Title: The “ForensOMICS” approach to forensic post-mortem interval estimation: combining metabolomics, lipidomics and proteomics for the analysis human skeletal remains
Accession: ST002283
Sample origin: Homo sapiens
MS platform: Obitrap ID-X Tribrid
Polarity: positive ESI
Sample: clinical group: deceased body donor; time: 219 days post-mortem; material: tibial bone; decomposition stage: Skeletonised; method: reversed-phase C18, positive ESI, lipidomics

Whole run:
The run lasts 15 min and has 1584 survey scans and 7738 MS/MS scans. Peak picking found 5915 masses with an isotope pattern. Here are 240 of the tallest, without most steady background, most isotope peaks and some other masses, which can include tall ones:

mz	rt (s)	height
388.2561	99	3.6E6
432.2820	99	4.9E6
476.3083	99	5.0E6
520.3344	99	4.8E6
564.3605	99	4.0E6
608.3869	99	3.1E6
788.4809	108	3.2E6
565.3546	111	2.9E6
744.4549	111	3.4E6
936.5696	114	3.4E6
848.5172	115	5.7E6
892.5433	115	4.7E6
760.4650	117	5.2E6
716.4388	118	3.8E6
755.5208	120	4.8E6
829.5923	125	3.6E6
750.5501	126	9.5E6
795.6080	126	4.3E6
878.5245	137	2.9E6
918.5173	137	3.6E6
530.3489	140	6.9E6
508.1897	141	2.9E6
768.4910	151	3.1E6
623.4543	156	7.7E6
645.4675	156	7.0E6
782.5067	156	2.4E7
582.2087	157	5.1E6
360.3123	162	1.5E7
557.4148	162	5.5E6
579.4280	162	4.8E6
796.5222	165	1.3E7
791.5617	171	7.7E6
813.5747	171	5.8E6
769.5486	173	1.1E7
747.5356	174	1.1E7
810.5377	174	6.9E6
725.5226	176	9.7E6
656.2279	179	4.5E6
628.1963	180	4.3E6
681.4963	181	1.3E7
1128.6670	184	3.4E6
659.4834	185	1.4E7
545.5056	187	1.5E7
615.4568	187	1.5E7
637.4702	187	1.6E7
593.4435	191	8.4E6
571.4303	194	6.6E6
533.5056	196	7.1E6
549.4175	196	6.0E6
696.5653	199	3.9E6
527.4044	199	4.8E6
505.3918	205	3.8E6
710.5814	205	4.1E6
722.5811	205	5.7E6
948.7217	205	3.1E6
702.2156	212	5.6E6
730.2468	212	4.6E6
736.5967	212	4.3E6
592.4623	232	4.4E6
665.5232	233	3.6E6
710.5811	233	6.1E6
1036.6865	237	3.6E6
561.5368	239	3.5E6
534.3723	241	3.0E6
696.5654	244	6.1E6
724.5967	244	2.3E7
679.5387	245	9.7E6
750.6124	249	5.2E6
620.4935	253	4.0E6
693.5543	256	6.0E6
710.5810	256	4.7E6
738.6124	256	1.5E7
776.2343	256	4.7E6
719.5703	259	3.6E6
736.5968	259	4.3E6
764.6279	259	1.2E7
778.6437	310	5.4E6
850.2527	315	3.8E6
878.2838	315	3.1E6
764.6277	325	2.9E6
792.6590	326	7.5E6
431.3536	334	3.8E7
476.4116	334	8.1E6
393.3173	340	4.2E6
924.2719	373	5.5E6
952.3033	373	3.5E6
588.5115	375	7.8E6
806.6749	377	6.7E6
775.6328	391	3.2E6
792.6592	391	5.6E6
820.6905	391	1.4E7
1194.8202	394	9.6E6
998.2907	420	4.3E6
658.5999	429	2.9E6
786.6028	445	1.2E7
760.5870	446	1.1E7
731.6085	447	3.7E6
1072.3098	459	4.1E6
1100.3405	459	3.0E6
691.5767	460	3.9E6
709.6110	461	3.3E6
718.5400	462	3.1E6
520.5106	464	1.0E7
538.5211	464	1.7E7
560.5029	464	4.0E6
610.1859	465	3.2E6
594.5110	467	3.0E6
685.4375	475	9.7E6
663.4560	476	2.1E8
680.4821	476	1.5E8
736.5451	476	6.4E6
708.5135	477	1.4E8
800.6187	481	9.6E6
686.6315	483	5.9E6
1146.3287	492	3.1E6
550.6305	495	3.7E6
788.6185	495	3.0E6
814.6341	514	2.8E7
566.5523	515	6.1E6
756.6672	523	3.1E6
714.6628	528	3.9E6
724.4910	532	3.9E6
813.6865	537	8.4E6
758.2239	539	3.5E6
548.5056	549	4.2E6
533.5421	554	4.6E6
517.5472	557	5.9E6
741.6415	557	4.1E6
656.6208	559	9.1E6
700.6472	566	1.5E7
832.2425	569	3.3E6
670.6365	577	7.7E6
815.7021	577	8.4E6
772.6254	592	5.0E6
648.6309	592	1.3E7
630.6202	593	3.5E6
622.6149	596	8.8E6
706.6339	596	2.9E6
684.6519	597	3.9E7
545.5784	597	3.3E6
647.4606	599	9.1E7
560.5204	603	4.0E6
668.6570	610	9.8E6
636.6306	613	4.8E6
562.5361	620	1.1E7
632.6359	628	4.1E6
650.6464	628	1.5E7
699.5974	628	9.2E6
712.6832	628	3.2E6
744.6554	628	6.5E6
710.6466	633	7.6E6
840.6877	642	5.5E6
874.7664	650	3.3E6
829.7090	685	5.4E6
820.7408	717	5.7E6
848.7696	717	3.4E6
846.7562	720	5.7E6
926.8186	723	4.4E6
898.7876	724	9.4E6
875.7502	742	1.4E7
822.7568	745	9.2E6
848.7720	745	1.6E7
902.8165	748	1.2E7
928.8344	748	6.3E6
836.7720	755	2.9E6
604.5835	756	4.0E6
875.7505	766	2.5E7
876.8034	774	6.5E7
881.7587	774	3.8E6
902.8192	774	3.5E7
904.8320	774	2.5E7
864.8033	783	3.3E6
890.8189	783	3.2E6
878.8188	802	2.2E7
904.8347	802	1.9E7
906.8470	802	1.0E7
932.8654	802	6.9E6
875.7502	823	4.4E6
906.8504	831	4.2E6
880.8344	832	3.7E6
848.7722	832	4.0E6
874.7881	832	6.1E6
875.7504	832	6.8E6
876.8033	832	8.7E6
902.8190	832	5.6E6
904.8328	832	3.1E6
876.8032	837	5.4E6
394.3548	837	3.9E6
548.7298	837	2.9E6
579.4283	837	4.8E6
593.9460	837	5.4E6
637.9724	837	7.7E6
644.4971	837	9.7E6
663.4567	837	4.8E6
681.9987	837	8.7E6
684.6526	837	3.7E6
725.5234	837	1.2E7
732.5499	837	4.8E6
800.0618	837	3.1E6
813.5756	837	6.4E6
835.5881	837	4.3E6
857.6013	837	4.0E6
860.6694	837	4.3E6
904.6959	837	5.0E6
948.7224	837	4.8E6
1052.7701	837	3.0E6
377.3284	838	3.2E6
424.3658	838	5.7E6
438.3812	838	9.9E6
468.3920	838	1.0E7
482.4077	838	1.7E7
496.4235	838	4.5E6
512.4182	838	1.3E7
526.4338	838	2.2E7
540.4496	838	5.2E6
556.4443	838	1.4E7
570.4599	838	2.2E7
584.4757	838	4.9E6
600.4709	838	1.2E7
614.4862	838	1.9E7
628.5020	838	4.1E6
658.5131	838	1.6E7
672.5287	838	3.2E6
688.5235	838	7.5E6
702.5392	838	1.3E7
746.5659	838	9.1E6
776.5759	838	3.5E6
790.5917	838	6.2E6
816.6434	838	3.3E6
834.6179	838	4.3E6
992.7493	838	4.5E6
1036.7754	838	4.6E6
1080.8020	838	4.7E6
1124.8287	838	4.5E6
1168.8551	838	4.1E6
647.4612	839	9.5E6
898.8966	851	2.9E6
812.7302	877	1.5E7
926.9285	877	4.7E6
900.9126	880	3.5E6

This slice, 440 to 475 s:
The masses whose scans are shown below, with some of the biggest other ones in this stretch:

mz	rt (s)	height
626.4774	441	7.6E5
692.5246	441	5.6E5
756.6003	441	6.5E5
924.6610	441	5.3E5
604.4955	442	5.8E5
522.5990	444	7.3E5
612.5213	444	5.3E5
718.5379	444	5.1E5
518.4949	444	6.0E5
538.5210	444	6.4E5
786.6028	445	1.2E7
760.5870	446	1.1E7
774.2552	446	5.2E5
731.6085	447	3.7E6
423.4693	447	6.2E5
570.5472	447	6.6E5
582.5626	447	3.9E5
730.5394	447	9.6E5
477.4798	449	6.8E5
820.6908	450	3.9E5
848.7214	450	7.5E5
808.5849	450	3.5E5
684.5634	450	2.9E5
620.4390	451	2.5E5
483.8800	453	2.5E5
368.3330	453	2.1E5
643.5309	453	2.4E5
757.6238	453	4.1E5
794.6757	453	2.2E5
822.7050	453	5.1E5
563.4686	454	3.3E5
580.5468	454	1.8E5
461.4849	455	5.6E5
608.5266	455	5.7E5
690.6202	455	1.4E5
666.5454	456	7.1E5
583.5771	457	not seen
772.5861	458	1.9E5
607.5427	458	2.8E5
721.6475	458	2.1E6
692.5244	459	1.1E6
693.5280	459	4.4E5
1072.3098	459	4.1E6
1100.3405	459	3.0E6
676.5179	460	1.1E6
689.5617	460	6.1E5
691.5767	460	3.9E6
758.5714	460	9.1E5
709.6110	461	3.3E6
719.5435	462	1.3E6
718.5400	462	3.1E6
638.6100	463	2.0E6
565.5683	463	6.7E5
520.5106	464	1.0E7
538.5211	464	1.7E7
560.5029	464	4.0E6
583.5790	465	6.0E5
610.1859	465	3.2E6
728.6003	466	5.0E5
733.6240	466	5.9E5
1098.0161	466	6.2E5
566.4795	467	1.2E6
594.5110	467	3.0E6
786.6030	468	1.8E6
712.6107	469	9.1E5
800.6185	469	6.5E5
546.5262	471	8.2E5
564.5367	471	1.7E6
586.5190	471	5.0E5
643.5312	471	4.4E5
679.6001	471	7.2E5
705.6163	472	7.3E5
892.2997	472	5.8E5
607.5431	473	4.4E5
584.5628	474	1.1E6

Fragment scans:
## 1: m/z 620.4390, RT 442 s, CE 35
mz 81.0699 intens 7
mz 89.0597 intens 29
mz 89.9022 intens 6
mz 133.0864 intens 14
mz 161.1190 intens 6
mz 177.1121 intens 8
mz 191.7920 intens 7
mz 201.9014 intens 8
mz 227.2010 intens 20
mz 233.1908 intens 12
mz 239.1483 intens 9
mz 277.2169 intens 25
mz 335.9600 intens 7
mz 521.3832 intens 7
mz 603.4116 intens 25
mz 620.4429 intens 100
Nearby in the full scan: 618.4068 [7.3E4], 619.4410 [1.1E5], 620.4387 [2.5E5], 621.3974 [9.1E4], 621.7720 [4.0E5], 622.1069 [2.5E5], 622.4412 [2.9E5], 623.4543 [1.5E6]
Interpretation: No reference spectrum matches. No formula scored well. Losses from the precursor: NH3 to 603.4116. Fragments with one fitting formula: 89.0597 C4H9O2+, 81.0699 C6H9+. Possible markers: 89.0597 (polyethylene glycol unit).

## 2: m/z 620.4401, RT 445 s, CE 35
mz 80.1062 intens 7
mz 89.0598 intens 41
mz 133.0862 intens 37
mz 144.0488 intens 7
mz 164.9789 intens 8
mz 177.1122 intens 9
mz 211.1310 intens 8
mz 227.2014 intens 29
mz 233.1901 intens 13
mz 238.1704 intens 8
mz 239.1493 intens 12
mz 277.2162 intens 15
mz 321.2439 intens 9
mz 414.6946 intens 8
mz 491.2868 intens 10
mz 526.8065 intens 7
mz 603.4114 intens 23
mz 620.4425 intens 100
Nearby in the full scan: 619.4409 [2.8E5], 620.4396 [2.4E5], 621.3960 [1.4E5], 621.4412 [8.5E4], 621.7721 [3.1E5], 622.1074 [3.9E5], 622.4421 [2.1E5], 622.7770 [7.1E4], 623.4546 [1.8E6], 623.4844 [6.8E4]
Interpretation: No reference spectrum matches. No formula scored well. Losses from the precursor: NH3 to 603.4114. Fragments with one fitting formula: 89.0598 C4H9O2+. Possible markers: 89.0598 (polyethylene glycol unit).

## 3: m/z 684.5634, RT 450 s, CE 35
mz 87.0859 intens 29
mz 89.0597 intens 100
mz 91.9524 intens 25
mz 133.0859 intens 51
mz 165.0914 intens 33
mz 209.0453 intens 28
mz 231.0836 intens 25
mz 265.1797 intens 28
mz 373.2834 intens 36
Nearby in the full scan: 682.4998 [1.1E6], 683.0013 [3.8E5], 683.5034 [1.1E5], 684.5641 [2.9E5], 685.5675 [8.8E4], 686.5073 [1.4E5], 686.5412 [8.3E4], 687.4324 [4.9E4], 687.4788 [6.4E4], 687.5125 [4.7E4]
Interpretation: Ion formula probably C36H78NO10+.
Peak assignments:
165.0914: C10H13O2+
265.1797: C16H25O3+

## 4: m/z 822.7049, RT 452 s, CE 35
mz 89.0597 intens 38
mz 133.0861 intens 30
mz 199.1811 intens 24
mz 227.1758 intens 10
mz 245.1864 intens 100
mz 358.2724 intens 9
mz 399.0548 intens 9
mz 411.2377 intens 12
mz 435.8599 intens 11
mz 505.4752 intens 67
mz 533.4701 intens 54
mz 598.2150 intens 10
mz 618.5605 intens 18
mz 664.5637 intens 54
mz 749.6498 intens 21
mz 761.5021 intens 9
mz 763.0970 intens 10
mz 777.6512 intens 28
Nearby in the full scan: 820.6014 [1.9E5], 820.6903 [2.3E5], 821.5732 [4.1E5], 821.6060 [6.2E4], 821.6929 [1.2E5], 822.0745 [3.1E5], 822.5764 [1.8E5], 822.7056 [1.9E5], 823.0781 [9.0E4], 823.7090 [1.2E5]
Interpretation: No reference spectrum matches. No formula scored well. Fragments with one fitting formula: 89.0597 C4H9O2+. Possible markers: 89.0597 (polyethylene glycol unit). The spectrum may be mixed.

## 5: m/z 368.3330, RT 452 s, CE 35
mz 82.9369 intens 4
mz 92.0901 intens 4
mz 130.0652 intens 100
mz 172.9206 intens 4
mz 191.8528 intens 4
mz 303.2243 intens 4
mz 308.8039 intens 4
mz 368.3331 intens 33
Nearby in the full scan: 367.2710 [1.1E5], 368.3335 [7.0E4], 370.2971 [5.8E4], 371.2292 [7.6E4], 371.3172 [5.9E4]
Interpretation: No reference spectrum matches. Tentative formulas, best first: C26H42N+, score 0.25. Fragments with one fitting formula: 130.0652 C9H8N+. Possible markers: 130.0652 (indole methylene).

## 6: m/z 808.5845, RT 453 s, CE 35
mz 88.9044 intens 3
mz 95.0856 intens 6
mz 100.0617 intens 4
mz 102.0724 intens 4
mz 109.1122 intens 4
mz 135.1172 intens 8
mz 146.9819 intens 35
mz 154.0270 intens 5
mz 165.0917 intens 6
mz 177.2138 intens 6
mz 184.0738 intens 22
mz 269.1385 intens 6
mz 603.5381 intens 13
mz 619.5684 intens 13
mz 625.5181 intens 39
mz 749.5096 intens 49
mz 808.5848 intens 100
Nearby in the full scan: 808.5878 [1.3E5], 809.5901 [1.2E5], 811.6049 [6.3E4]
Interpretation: Ion formula probably C44H84NNaO8P+.
Peak assignments:
95.0856: C7H11+
135.1172: C10H15+
146.9819: C2H5NaO4P+
165.0917: C10H13O2+
269.1385: C14H21O5+
603.5381: C42H69NO+•
619.5684: C40H75O4+ (loss of C4H9NNaO4P)
749.5096: C41H75NaO8P+ (loss of C3H9N)
808.5848: C44H84NNaO8P+ (precursor)

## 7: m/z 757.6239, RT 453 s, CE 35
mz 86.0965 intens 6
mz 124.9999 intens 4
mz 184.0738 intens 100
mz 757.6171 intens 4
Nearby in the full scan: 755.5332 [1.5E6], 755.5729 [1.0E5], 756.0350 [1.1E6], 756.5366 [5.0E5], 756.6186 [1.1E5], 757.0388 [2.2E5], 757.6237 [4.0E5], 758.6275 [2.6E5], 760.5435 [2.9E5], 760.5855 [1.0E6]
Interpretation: sphingomyelin; SM 38:2;O2; C43H85N2O6P; [M+H]+.
Peak assignments:
86.0965: C5H12N+
124.9999: C2H6O4P+
184.0738: C5H15NO4P+
757.6171: C43H86N2O6P+ (precursor)

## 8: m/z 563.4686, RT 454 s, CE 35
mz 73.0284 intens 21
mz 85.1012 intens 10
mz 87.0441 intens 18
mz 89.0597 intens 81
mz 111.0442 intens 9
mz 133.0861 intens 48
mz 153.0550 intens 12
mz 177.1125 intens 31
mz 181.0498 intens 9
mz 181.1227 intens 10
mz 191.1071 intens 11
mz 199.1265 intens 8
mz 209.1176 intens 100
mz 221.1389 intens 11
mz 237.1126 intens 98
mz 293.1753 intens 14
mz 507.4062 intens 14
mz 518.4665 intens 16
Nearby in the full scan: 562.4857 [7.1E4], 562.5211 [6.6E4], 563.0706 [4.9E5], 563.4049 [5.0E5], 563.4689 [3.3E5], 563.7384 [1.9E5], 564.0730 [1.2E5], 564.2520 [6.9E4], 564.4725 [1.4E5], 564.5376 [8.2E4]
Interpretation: C35H63O5+; most likely C35H62O5 as [M+H]+. No structure assigned. A better scan would help confirm this. The spectrum may be mixed.
Peak assignments:
73.0284: C3H5O2+
85.1012: C6H13+
87.0441: C4H7O2+
111.0442: C6H7O2+
153.0550: C8H9O3+
181.0498: C9H9O4+
181.1227: C11H17O2+
191.1071: C12H15O2+
209.1176: C12H17O3+
237.1126: C13H17O4+
293.1753: C17H25O4+
507.4062: C31H55O5+ (loss of C4H8)

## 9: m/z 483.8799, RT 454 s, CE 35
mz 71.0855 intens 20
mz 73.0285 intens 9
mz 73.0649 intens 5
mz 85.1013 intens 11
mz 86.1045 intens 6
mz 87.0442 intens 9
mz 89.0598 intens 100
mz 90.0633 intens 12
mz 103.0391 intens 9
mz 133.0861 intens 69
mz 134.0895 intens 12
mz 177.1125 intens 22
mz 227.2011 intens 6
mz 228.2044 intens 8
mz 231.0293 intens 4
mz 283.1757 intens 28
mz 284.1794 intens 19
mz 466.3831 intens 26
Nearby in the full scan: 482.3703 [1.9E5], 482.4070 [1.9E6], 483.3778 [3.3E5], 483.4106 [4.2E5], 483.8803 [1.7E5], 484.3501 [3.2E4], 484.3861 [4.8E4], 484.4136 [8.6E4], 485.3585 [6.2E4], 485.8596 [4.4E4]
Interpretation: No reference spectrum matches. No formula scored well. Fragments with one fitting formula: 103.0391 C4H7O3+, 89.0598 C4H9O2+, 87.0442 C4H7O2+, 85.1013 C6H13+, 73.0285 C3H5O2+, 71.0855 C5H11+. Possible markers: 89.0598 (polyethylene glycol unit). The spectrum may be mixed.

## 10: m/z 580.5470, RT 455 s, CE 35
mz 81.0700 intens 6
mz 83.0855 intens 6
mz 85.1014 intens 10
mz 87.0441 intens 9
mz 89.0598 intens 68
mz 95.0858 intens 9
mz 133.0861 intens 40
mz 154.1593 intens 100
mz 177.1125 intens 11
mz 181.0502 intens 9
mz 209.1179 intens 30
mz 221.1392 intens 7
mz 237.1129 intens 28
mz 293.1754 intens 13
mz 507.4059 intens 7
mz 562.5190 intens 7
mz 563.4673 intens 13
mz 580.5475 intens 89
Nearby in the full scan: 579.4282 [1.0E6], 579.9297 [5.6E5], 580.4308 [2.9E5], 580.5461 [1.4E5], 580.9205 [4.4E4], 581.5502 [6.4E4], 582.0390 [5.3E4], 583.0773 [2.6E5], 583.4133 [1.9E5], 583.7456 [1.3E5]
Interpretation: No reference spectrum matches. No formula scored well. Fragments with one fitting formula: 154.1593 C10H20N+, 95.0858 C7H11+, 89.0598 C4H9O2+, 87.0441 C4H7O2+, 85.1014 C6H13+, 83.0855 C6H11+, 81.0700 C6H9+. Possible markers: 89.0598 (polyethylene glycol unit). The spectrum may be mixed.

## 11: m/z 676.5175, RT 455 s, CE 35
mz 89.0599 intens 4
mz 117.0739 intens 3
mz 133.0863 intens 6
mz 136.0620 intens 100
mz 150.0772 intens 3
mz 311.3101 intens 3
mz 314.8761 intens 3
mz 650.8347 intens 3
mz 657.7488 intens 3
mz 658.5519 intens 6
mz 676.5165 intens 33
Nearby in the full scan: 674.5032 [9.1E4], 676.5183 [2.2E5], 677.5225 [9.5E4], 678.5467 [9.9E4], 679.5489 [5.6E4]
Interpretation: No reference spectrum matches. No formula scored well. Fragments with one fitting formula: 136.0620 C5H6N5+. Possible markers: 136.0620 (protonated adenine).

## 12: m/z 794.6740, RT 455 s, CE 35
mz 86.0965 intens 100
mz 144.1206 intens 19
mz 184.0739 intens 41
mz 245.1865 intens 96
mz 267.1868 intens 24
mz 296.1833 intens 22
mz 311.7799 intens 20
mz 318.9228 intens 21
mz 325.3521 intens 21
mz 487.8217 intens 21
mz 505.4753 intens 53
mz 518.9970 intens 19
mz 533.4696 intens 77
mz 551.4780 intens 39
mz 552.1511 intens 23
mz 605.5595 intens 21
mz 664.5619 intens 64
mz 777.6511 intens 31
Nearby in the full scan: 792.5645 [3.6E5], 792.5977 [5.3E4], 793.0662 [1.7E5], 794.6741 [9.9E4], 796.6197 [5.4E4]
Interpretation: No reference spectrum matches. No formula scored well. Fragments with one fitting formula: 86.0965 C5H12N+.

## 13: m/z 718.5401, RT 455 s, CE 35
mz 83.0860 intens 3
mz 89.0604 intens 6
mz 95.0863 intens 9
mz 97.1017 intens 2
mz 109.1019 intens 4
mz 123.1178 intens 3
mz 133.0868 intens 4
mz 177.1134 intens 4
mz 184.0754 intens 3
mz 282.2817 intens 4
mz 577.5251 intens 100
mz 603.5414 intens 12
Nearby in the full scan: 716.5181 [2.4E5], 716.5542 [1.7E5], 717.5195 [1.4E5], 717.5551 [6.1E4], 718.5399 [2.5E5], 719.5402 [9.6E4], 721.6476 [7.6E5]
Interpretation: Composition C39H77NO8P+; not identified further. A better scan would help confirm this.

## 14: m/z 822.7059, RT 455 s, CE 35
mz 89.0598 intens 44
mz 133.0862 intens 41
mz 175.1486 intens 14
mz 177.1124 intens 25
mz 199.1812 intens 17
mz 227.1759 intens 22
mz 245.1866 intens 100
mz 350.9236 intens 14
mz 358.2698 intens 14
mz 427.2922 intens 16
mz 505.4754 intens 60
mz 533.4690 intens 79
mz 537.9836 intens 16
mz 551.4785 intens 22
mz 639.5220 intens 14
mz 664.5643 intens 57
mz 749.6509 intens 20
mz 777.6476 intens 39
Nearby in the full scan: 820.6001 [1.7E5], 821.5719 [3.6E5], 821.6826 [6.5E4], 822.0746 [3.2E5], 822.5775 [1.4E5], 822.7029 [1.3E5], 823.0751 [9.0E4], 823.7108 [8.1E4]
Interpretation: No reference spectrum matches. No formula scored well. Losses from the precursor: C2H7N to 777.6476. Fragments with one fitting formula: 89.0598 C4H9O2+. Possible markers: 89.0598 (polyethylene glycol unit). The spectrum may be mixed.

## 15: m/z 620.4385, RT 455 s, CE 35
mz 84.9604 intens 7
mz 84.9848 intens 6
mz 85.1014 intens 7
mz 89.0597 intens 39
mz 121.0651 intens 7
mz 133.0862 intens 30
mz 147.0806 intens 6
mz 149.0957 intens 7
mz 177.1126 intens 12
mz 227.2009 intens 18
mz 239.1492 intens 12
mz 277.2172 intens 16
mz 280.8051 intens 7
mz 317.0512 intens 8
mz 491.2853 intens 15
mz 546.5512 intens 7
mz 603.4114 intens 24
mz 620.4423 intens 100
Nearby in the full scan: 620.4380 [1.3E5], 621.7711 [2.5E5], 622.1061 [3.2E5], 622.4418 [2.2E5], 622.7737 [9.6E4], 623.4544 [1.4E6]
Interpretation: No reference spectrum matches. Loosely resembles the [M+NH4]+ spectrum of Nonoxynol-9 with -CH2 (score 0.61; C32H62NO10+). No formula scored well. Losses from the precursor: NH3 to 603.4114. Fragments with one fitting formula: 121.0651 C8H9O+, 89.0597 C4H9O2+, 85.1014 C6H13+. Possible markers: 89.0597 (polyethylene glycol unit).

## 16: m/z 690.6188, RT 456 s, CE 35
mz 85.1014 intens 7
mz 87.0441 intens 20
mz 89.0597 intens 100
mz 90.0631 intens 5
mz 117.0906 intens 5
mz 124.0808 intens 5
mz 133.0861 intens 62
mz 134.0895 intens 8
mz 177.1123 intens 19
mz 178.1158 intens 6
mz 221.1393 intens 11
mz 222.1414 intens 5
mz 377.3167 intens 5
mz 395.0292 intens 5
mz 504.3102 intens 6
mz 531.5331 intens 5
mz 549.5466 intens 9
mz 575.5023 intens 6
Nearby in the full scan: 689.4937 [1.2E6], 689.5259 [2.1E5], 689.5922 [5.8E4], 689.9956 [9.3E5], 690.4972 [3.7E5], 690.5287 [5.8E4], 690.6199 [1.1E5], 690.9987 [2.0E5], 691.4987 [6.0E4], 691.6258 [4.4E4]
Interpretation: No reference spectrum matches. No formula scored well. Fragments with one fitting formula: 89.0597 C4H9O2+, 87.0441 C4H7O2+, 85.1014 C6H13+. Possible markers: 89.0597 (polyethylene glycol unit). The spectrum may be mixed.

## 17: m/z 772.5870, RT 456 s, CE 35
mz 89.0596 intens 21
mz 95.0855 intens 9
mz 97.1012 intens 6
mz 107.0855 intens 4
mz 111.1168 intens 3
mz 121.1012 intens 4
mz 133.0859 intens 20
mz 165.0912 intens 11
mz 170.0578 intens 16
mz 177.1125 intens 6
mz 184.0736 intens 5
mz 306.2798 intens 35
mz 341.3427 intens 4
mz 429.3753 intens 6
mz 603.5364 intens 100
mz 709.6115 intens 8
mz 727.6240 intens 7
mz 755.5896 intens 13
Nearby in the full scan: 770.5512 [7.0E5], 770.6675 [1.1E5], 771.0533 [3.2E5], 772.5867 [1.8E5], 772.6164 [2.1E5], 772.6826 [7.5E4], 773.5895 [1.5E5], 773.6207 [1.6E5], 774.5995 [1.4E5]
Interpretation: [M+H]+ of C43H82NO8P; a weak lead is PE-NMe2(20:1(11Z)/16:1(9Z)), CCCCCCC=CCCCCCCCC(=O)OC(COC(=O)CCCCCCCCCC=CCCCCCCCC)COP(=O)(O)OCCN(C)C or something close to it. Likely class: Glycerophospholipids. The spectrum may be mixed.
Peak assignments:
95.0855: C7H11+
97.1012: C7H13+
107.0855: C8H11+
165.0912: C10H13O2+
170.0578: C4H13NO4P+
184.0736: C5H15NO4P+
306.2798: C20H36NO+
341.3427: C22H45O2+
603.5364: C39H71O4+ (loss of C4H12NO4P)

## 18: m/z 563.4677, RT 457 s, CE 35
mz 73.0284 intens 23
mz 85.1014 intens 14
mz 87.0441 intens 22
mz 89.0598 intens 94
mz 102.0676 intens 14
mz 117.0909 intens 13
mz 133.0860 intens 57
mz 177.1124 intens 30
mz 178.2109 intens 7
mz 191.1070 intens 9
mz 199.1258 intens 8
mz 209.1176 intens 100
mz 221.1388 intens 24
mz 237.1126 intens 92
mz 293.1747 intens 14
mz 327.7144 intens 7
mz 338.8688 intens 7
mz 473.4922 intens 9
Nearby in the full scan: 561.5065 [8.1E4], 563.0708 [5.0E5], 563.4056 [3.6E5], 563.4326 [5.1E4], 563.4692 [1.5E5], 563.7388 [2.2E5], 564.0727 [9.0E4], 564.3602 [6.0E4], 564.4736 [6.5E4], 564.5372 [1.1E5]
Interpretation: C35H63O5+; most likely C35H62O5 as [M+H]+. No structure assigned. A better scan would help confirm this. The spectrum may be mixed.
Peak assignments:
73.0284: C3H5O2+
85.1014: C6H13+
87.0441: C4H7O2+
117.0909: C6H13O2+
191.1070: C12H15O2+
209.1176: C12H17O3+
237.1126: C13H17O4+
293.1747: C17H25O4+

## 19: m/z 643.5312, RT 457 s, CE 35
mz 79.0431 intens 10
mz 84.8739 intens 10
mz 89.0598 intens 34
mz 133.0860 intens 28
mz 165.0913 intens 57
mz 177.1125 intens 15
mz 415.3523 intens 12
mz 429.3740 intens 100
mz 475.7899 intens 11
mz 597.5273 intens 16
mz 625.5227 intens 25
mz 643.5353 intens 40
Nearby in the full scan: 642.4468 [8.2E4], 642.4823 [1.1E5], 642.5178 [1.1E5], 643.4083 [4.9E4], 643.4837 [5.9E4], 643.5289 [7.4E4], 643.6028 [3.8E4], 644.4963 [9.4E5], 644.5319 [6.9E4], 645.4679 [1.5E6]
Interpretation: C41H71O5+; most likely C41H70O5 as [M+H]+. No structure assigned. The spectrum may be mixed.
Peak assignments:
165.0913: C10H13O2+
429.3740: C29H49O2+
643.5353: C41H71O5+ (precursor)

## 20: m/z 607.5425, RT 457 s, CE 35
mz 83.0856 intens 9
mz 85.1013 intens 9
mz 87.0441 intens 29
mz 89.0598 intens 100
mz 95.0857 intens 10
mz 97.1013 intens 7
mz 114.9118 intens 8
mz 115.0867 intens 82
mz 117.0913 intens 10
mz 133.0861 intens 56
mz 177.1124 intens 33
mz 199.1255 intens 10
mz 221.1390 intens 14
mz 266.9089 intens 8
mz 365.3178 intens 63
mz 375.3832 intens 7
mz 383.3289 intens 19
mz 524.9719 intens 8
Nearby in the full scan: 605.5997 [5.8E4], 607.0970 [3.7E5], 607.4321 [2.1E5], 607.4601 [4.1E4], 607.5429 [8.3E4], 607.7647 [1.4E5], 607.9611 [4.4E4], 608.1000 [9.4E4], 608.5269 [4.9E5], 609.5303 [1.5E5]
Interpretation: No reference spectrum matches. No formula scored well. Fragments with one fitting formula: 117.0913 C6H13O2+, 115.0867 C5H11N2O+, 97.1013 C7H13+, 95.0857 C7H11+, 89.0598 C4H9O2+, 87.0441 C4H7O2+, 85.1013 C6H13+, 83.0856 C6H11+. Possible markers: 89.0598 (polyethylene glycol unit). The spectrum may be mixed.

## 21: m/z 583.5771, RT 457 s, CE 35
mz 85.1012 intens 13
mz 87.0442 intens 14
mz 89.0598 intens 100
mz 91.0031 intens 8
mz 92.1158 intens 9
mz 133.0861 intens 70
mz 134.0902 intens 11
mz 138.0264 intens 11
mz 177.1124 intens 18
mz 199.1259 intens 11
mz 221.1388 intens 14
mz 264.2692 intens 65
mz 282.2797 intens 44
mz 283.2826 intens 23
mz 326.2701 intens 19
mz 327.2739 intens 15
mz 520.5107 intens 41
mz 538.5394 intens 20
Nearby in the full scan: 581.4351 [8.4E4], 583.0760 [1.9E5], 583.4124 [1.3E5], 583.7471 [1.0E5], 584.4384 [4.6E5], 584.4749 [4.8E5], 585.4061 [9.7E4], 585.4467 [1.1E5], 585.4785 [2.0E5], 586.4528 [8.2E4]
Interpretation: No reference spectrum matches. No formula scored well. Fragments with one fitting formula: 89.0598 C4H9O2+, 87.0442 C4H7O2+, 85.1012 C6H13+. Possible markers: 89.0598 (polyethylene glycol unit).

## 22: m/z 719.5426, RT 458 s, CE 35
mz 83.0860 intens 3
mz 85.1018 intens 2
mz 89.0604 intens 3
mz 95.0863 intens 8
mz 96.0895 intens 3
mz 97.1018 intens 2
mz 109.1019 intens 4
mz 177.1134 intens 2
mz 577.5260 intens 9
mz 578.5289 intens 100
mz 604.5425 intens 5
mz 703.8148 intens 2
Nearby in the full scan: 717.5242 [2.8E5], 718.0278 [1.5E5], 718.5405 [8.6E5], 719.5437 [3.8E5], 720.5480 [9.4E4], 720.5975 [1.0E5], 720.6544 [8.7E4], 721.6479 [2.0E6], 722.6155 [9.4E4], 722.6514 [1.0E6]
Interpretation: Probably PE 34:1, C39H76NO8P, as [M+H]+. What was isolated is the M+1 isotope of that ion.

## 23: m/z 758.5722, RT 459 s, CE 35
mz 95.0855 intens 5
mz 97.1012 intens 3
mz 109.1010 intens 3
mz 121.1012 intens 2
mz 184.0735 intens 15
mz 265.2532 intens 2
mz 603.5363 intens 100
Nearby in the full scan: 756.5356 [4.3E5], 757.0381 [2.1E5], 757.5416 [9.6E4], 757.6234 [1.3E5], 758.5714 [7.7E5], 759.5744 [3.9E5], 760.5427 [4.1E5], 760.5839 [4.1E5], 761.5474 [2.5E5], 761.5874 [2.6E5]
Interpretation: Composition C42H81NO8P+; not identified further.
Peak assignments:
95.0855: C7H11+
184.0735: C5H15NO4P+
603.5363: C39H71O4+ (loss of C3H10NO4P)

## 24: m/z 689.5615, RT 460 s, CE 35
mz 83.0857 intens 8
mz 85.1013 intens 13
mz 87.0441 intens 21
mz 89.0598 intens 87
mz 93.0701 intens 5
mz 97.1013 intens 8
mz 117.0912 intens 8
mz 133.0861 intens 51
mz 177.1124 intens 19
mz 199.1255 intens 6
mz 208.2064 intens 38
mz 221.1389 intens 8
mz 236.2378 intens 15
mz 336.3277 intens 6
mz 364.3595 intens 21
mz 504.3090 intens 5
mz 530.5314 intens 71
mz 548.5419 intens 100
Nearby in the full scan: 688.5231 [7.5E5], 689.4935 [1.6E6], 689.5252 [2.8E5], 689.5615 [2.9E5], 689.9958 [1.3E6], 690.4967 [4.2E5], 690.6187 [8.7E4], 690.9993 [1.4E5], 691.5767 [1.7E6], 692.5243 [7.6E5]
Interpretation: C38H78N2O6P+; most likely C38H77N2O6P as [M+H]+. No structure assigned.
Peak assignments:
83.0857: C6H11+
85.1013: C6H13+
87.0441: C4H7O2+
93.0701: C7H9+
97.1013: C7H13+
117.0912: C6H13O2+
208.2064: C14H26N+
236.2378: C16H30N+
336.3277: C22H42NO+
530.5314: C36H68NO+
548.5419: C36H70NO2+ (loss of C2H8NO4P)

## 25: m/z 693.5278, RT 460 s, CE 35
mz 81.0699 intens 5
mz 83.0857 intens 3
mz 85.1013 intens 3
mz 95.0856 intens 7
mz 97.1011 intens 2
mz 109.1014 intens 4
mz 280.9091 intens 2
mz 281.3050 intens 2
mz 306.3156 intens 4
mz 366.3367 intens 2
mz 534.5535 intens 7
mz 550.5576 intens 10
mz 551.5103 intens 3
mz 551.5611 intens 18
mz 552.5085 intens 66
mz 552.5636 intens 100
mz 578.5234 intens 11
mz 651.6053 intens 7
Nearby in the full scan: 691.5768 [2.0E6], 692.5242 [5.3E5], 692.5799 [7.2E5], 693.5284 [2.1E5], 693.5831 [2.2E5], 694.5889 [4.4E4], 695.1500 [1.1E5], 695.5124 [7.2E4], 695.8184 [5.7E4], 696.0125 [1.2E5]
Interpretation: Lipid PE 32:0 (C37H74NO8P, [M+H]+); chains and positions are not fixed. What was isolated is the M+1 isotope of that ion. The spectrum may be mixed.

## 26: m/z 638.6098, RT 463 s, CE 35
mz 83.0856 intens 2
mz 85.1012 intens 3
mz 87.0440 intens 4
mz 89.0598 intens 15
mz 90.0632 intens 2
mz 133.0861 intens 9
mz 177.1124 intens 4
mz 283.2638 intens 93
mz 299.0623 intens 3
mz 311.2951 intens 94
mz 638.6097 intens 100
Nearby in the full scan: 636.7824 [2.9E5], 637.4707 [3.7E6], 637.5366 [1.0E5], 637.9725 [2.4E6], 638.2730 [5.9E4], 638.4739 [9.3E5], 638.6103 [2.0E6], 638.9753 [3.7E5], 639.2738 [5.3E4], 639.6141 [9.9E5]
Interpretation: Composition C40H80NO4+; not identified further.
Peak assignments:
87.0440: C4H7O2+
283.2638: C18H35O2+
311.2951: C20H39O2+
638.6097: C40H80NO4+ (precursor)

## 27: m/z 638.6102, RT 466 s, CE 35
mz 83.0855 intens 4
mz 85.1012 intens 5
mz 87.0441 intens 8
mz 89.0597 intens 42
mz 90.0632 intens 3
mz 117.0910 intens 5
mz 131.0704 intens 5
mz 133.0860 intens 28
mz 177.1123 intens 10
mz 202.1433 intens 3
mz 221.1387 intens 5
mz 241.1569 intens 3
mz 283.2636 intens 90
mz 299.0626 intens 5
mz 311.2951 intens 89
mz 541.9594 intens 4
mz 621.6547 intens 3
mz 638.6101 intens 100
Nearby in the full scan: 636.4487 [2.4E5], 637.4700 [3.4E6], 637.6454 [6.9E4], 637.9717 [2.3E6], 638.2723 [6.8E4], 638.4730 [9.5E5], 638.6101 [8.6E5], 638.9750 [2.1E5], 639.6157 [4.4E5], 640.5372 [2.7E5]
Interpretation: Composition C40H80NO4+; not identified further. A better scan would help confirm this. The spectrum may be mixed.
Peak assignments:
85.1012: C6H13+
87.0441: C4H7O2+
117.0910: C6H13O2+
131.0704: C6H11O3+
283.2636: C18H35O2+
311.2951: C20H39O2+
638.6101: C40H80NO4+ (precursor)

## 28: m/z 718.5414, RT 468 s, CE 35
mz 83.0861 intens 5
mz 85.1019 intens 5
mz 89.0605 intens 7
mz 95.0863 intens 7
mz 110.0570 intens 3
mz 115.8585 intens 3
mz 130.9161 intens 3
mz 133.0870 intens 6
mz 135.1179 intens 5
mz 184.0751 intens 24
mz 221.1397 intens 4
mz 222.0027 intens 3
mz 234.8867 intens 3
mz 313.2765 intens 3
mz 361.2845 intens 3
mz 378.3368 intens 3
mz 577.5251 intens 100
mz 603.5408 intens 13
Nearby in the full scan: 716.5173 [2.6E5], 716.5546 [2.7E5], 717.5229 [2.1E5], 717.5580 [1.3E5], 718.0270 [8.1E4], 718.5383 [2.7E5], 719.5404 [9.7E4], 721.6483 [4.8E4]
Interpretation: Composition C39H77NO8P+; not identified further. A better scan would help confirm this.

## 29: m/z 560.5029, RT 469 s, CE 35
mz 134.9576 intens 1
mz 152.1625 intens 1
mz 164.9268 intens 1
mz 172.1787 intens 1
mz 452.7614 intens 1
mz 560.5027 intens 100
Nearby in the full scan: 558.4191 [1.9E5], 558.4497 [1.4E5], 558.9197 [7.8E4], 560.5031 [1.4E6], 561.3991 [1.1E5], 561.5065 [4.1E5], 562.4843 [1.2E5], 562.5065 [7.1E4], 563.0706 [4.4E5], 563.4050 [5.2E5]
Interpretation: Composition C34H67NNaO3+; not identified further. This ion alone may not settle the call.

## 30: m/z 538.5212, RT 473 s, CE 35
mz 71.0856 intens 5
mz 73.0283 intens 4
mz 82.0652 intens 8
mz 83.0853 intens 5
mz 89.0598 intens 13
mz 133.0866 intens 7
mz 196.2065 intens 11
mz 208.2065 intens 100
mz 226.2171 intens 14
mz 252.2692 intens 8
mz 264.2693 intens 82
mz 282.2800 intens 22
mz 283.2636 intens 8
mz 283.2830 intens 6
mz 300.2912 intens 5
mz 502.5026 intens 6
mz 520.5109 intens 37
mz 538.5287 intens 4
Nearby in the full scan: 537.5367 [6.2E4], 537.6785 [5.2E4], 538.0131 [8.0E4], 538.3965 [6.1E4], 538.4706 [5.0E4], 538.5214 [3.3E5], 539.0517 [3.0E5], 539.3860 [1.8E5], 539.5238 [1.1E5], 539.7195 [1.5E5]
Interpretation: Tentatively the lipid Cer 34:1;O2 (C34H67NO3, [M+H]+). The spectrum may be mixed.
Peak assignments:
71.0856: C5H11+
73.0283: C3H5O2+
82.0652: C5H8N+
83.0853: C6H11+
196.2065: C13H26N+
208.2065: C14H26N+
226.2171: C14H28NO+
252.2692: C17H34N+
264.2693: C18H34N+
282.2800: C18H36NO+
283.2636: C18H35O2+
300.2912: C18H38NO2+
520.5109: C34H66NO2+ (loss of H2O)

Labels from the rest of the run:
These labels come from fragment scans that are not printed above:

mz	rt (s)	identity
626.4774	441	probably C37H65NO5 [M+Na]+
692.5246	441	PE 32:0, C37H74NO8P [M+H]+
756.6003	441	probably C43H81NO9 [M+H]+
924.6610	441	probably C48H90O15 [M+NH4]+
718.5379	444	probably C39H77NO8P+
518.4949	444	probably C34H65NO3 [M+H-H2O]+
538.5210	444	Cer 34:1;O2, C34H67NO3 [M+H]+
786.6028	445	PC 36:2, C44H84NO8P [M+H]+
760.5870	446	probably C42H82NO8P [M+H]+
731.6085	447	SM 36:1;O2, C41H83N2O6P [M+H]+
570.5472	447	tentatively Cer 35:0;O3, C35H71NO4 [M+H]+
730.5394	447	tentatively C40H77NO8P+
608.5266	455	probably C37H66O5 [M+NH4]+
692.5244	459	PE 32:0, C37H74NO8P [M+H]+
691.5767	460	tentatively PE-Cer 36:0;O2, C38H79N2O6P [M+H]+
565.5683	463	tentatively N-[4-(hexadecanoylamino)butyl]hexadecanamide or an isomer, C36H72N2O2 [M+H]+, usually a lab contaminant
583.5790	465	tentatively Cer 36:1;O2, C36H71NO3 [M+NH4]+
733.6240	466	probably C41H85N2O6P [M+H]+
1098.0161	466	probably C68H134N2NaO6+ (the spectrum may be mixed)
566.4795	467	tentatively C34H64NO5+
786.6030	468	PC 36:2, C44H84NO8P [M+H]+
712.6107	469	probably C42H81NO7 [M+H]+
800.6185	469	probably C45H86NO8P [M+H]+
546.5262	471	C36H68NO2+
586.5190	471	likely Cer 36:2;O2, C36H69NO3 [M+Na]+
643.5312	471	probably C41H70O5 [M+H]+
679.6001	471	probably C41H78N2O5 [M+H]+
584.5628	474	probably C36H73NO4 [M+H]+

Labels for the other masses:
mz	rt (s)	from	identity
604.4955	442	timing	probably [M+H]+ of the molecule that gives 626.4774 (C37H65NO5)
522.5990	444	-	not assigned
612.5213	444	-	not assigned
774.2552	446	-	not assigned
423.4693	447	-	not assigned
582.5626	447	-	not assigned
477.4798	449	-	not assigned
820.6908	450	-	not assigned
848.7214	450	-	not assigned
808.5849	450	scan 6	tentatively C44H84NNaO8P+
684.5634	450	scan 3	tentatively C36H78NO10+
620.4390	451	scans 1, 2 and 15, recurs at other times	not assigned (perhaps background, or a peak's tail)
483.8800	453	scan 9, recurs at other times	not assigned (perhaps background, or a peak's tail)
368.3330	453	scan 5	not assigned
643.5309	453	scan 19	probably C41H70O5 [M+H]+ (the spectrum may be mixed)
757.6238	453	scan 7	SM 38:2;O2, C43H85N2O6P [M+H]+
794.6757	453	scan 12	not assigned
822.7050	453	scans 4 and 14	not assigned
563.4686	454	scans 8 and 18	probably C35H62O5 [M+H]+ (the spectrum may be mixed)
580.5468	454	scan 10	not assigned
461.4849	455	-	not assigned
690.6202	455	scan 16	not assigned
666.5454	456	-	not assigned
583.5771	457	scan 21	not assigned
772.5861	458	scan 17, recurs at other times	tentatively PE-NMe2(20:1(11Z)/16:1(9Z)) or an isomer, C43H82NO8P [M+H]+ (the spectrum may be mixed) (perhaps background, or a peak's tail)
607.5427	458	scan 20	not assigned
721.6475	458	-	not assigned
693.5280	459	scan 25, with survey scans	probably an isotope peak of 692.5244
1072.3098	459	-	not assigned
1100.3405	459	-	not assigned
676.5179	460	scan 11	not assigned
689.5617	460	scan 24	probably C38H77N2O6P [M+H]+
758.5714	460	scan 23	C42H81NO8P+
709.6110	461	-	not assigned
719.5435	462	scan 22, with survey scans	probably an isotope peak of 718.5400
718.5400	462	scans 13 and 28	probably C39H77NO8P+
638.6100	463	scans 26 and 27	C40H80NO4+
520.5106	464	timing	probably [M+H-H2O]+ of the molecule that gives 538.5211 (tentatively Cer 34:1;O2)
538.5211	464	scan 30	tentatively Cer 34:1;O2, C34H67NO3 [M+H]+ (the spectrum may be mixed)
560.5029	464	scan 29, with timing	probably [M+Na]+ of the molecule that gives 538.5211 (tentatively Cer 34:1;O2)
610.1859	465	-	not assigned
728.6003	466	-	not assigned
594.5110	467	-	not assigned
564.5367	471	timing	probably [M+H]+ of the molecule that gives 586.5190 (likely Cer 36:2;O2)
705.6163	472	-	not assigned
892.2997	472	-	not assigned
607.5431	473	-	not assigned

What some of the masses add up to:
- At 441 s, 2 masses probably come from one molecule, C37H65NO5: 626.4774 [M+Na]+ and 604.4955 [M+H]+.
- At 464 s, 3 masses probably come from one molecule, tentatively Cer 34:1;O2 (C34H67NO3): 538.5211 [M+H]+, 560.5029 [M+Na]+ and 520.5106 [M+H-H2O]+.
- At 471 s, 2 masses probably come from one molecule, likely Cer 36:2;O2 (C36H69NO3): 586.5190 [M+Na]+ and 564.5367 [M+H]+.